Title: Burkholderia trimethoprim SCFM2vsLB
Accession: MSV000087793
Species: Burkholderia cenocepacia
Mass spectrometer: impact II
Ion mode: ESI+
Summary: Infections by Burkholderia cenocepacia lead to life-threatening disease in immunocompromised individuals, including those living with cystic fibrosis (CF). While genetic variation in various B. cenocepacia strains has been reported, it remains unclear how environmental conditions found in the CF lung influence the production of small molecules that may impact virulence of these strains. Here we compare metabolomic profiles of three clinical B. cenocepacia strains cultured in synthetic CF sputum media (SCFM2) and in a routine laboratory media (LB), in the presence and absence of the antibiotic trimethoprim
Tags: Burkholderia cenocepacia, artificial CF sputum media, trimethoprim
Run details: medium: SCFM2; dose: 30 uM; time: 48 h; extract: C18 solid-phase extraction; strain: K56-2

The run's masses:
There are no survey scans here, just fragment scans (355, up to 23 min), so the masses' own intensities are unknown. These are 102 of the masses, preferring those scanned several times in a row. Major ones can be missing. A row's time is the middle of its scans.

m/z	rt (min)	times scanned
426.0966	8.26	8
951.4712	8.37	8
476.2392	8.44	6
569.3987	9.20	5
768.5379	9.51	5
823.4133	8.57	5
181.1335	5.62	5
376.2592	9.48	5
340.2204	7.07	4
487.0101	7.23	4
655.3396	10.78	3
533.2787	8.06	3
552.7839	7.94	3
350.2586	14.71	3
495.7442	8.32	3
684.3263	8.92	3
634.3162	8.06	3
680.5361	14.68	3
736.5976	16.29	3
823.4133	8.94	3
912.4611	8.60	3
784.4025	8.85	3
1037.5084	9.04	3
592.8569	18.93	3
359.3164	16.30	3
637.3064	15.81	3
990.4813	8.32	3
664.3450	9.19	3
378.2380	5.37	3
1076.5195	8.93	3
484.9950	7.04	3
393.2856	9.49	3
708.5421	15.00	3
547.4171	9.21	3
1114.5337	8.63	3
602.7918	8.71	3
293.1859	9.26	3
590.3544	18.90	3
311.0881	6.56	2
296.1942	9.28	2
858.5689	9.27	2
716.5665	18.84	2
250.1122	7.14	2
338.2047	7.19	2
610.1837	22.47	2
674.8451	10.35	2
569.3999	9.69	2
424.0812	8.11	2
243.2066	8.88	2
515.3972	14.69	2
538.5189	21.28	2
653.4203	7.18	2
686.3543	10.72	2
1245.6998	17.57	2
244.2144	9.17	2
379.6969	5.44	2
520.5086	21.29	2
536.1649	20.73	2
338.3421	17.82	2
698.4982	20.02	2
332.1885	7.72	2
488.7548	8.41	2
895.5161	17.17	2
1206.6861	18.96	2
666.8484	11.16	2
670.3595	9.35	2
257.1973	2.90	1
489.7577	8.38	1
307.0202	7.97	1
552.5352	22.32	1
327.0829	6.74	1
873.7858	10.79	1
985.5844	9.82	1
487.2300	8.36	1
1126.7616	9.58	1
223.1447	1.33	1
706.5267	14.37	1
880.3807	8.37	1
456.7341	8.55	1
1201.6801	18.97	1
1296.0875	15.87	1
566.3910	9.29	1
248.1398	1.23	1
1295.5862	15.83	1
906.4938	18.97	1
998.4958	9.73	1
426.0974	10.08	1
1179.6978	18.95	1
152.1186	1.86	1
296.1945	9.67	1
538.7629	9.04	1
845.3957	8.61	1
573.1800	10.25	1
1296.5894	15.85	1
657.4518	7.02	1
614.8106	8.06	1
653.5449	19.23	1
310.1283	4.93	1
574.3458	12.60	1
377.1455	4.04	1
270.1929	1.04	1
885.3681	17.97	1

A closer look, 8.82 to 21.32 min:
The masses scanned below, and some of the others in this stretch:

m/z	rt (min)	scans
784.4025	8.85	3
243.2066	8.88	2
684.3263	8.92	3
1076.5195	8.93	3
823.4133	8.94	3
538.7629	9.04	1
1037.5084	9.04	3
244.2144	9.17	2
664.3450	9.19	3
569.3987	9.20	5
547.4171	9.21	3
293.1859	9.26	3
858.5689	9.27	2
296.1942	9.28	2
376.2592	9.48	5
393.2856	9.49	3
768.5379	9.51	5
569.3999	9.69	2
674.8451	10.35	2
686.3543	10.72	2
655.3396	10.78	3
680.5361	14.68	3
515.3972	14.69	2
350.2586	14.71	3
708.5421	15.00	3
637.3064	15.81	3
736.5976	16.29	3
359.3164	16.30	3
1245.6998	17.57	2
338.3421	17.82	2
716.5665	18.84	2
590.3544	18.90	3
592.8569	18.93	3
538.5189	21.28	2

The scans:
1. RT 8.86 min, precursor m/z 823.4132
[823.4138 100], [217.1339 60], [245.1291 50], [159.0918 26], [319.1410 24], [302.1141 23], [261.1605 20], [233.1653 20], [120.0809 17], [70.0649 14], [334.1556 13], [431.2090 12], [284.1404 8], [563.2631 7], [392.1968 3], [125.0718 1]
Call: Ion C44H55N8O8+, likely [M+H]+ of C44H54N8O8; structure open. Class: Polypeptides.
Annotated peaks:
- 70.0649 = C4H8N+
- 120.0809 = C8H10N+
- 159.0918 = C10H11N2+
- 217.1339 = C13H17N2O+
- 233.1653 = C14H21N2O+
- 823.4138 = C44H55N8O8+ precursor

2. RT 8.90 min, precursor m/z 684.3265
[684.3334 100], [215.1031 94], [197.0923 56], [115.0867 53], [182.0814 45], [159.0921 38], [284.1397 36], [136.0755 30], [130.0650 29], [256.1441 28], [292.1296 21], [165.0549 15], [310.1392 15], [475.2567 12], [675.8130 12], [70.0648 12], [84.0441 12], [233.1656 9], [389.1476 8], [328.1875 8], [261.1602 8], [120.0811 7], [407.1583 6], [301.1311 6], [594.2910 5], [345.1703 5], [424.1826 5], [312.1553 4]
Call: By mass alone: 120.0811 C8H10N+, 115.0867 C5H11N2O+, 70.0648 C4H8N+.

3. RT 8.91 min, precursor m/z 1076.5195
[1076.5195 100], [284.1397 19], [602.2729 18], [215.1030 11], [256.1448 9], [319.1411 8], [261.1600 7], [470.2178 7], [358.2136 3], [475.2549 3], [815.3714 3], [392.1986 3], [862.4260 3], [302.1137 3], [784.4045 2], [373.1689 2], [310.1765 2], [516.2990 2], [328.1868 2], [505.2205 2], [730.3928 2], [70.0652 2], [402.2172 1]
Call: Ion C55H70N11O12+, likely [M+H]+ of C55H69N11O12; structure open.
Annotated peaks:
- 70.0652 = C4H8N+
- 261.1600 = C15H21N2O2+
- 1076.5195 = C55H70N11O12+ precursor

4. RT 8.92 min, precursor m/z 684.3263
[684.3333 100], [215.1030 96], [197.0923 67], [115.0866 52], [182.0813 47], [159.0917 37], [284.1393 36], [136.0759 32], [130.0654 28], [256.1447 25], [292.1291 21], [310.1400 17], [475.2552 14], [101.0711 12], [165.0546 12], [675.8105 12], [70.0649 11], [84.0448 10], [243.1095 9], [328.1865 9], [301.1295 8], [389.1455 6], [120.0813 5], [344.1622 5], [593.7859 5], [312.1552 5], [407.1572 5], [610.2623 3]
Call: By mass alone: 115.0866 C5H11N2O+, 101.0711 C4H9N2O+, 70.0649 C4H8N+.

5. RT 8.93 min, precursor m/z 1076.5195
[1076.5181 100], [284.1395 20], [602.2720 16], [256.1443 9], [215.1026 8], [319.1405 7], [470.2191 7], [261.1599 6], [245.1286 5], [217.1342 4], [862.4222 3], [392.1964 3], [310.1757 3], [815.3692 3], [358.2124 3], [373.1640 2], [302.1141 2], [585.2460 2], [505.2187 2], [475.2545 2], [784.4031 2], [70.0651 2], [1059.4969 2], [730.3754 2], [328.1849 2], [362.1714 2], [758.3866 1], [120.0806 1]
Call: Ion C55H70N11O12+, likely [M+H]+ of C55H69N11O12; structure open.
Annotated peaks:
- 70.0651 = C4H8N+
- 120.0806 = C8H10N+
- 217.1342 = C13H17N2O+
- 256.1443 = C15H18N3O+
- 1059.4969 = C55H67N10O12+ loss of NH3
- 1076.5181 = C55H70N11O12+ precursor

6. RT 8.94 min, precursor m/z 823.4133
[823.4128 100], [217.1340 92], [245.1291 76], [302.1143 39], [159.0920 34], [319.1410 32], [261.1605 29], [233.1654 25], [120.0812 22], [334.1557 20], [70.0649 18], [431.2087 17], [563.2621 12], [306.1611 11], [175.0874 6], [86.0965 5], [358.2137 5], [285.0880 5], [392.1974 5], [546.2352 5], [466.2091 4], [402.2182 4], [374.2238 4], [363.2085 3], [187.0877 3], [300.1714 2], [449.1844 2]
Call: Ion C44H55N8O8+, likely [M+H]+ of C44H54N8O8; structure open. Class: Polypeptides.
Annotated peaks:
- 70.0649 = C4H8N+
- 86.0965 = C5H12N+
- 120.0812 = C8H10N+
- 159.0920 = C10H11N2+
- 175.0874 = C10H11N2O+
- 217.1340 = C13H17N2O+
- 233.1654 = C14H21N2O+
- 306.1611 = C19H20N3O+
- 823.4128 = C44H55N8O8+ precursor

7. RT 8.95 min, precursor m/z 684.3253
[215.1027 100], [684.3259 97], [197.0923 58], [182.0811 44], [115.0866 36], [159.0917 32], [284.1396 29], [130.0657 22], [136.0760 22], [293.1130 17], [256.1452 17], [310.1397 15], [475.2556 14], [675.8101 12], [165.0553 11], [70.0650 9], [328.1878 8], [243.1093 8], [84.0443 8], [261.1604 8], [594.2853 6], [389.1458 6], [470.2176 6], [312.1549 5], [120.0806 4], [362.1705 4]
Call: By mass alone: 115.0866 C5H11N2O+, 70.0650 C4H8N+.

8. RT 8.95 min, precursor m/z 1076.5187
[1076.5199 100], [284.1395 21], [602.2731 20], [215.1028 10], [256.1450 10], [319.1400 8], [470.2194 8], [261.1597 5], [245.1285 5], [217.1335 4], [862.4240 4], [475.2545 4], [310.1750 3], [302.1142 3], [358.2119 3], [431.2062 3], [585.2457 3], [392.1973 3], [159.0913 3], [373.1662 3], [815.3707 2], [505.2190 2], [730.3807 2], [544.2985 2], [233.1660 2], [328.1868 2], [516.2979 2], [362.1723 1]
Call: Ion C55H70N11O12+, likely [M+H]+ of C55H69N11O12; structure open.
Annotated peaks:
- 159.0913 = C10H11N2+
- 217.1335 = C13H17N2O+
- 233.1660 = C14H21N2O+
- 245.1285 = C14H17N2O2+
- 1076.5199 = C55H70N11O12+ precursor

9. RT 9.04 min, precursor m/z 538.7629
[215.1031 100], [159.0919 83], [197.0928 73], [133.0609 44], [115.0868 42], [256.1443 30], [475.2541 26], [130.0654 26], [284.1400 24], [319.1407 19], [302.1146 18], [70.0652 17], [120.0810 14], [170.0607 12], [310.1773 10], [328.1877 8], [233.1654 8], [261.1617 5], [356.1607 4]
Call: By mass alone: 115.0868 C5H11N2O+, 70.0652 C4H8N+. Possible markers: 70.0652 (proline immonium).

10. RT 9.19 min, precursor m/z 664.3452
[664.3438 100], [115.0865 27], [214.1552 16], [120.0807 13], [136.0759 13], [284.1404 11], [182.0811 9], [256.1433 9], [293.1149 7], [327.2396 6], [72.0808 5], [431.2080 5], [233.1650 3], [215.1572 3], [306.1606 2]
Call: By mass alone: 115.0865 C5H11N2O+, 72.0808 C4H10N+.

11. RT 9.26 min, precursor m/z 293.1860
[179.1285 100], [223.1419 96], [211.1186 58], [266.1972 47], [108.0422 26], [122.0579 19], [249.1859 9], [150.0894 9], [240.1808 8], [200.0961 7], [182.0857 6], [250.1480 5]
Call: Tentative formulas, best first: C16H25N2O3+ 0.46.

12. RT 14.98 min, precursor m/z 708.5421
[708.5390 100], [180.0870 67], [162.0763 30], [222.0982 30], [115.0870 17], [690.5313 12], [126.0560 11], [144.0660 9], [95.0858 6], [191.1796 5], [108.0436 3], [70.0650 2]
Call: [M+H]+, C41H73NO8, C12CCC3C4(C)CCC(C(C)CCC(O)C(O)C(O)COC5C(N)C(O)C(O)C5(O)CO)C4CCC3(C)C1(C)CCC1C(C)(C)CCCC12C, Bacteriohopanetetrol carbapseudopentose ether [level 2] A positional isomer or stereoisomer could give the same spectrum.
Annotated peaks:
- 70.0650 = C4H8N+
- 95.0858 = C7H11+
- 126.0560 = C6H8NO2+
- 144.0660 = C6H10NO3+
- 162.0763 = C6H12NO4+
- 180.0870 = C6H14NO5+
- 191.1796 = C14H23+
- 222.0982 = C8H16NO6+
- 690.5313 = C41H72NO7+ loss of H2O
- 708.5390 = C41H74NO8+ precursor

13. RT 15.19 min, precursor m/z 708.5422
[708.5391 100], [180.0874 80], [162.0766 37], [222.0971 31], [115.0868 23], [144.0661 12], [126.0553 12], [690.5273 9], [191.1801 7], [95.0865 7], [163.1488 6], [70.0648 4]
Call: [M+H]+, C41H73NO8, CC(CCC(O)C(O)C(O)COC1C(N)C(O)C(O)C1(O)CO)C1CCC2(C)C1CCC1(C)C2CCC2C3(C)CCCC(C)(C)C3CCC21C, Bacteriohopanetetrol carbapseudopentose ether [level 2].
Annotated peaks:
- 70.0648 = C4H8N+
- 95.0865 = C7H11+
- 126.0553 = C6H8NO2+
- 144.0661 = C6H10NO3+
- 162.0766 = C6H12NO4+
- 163.1488 = C12H19+
- 180.0874 = C6H14NO5+
- 191.1801 = C14H23+
- 222.0971 = C8H16NO6+
- 690.5273 = C41H72NO7+ loss of H2O
- 708.5391 = C41H74NO8+ precursor

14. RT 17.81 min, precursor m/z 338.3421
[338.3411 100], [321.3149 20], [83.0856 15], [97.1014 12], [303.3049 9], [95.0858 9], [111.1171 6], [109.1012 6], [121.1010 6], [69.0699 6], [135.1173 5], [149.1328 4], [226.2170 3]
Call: [M+H]+ of FA 22:1 amide, C22H43NO.
Annotated peaks:
- 69.0699 = C5H9+
- 83.0856 = C6H11+
- 95.0858 = C7H11+
- 97.1014 = C7H13+
- 109.1012 = C8H13+
- 111.1171 = C8H15+
- 121.1010 = C9H13+
- 135.1173 = C10H15+
- 149.1328 = C11H17+
- 226.2170 = C14H28NO+
- 303.3049 = C22H39+ loss of H2O + NH3
- 321.3149 = C22H41O+ loss of NH3
- 338.3411 = C22H44NO+ precursor

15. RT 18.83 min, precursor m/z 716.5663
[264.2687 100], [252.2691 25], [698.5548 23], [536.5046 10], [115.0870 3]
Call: [M+H]+ of HexCer 34:1;O3, C40H77NO9.
Annotated peaks:
- 252.2691 = C17H34N+
- 264.2687 = C18H34N+
- 536.5046 = C34H66NO3+
- 698.5548 = C40H76NO8+ loss of H2O

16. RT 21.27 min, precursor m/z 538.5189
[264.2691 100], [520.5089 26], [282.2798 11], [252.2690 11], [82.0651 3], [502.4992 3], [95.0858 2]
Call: Lipid: Cer 18:1;O2/16:0 (C34H67NO3, [M+H]+). Double-bond positions are not determined.
Annotated peaks:
- 252.2690 = C17H34N+
- 264.2691 = C18H34N+
- 282.2798 = C18H36NO+
- 520.5089 = C34H66NO2+ loss of H2O

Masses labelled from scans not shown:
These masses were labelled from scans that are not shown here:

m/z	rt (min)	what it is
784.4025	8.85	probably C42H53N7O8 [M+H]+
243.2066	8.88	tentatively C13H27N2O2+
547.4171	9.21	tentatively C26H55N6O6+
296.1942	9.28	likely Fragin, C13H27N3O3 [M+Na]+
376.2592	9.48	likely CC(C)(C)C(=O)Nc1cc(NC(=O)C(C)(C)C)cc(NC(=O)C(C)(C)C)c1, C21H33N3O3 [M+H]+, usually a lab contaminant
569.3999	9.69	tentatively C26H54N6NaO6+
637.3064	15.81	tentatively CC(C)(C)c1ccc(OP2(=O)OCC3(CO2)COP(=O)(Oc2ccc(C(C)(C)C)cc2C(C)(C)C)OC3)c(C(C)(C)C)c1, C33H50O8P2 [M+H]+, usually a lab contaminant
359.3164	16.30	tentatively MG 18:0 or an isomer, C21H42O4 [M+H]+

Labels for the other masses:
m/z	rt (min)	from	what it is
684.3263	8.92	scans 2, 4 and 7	no label
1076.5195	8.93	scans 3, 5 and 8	probably C55H69N11O12 [M+H]+
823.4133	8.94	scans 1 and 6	probably C44H54N8O8 [M+H]+
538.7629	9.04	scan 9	no label
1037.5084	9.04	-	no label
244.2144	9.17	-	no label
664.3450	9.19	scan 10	no label
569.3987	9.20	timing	probably [2M+Na]+ of the molecule that gives 296.1942 (likely Fragin)
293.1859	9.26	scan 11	no label
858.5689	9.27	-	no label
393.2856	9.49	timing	probably [M+NH4]+ of the molecule that gives 376.2592 (C21H33N3O3), usually a lab contaminant
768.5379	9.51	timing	probably [2M+NH4]+ of the molecule that gives 376.2592 (C21H33N3O3), usually a lab contaminant
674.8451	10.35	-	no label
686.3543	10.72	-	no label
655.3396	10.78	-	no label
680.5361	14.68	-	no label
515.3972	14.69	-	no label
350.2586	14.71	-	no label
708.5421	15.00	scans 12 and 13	putatively Bacteriohopanetetrol carbapseudopentose ether, C41H73NO8 [M+H]+
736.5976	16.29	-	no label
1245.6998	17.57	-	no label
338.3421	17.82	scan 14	FA 22:1 amide, C22H43NO [M+H]+, usually a lab contaminant
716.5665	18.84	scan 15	HexCer 34:1;O3, C40H77NO9 [M+H]+
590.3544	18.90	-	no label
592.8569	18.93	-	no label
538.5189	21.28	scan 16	Cer 18:1;O2/16:0, C34H67NO3 [M+H]+

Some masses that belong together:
- At 9.28 min, 2 masses probably come from one molecule, likely Fragin (C13H27N3O3): 296.1942 [M+Na]+ and 569.3987 [2M+Na]+.
- At 9.48 min, 3 masses probably come from one molecule, likely CC(C)(C)C(=O)Nc1cc(NC(=O)C(C)(C)C)cc(NC(=O)C(C)(C)C)c1 (C21H33N3O3), usually a lab contaminant: 376.2592 [M+H]+, 393.2856 [M+NH4]+ and 768.5379 [2M+NH4]+.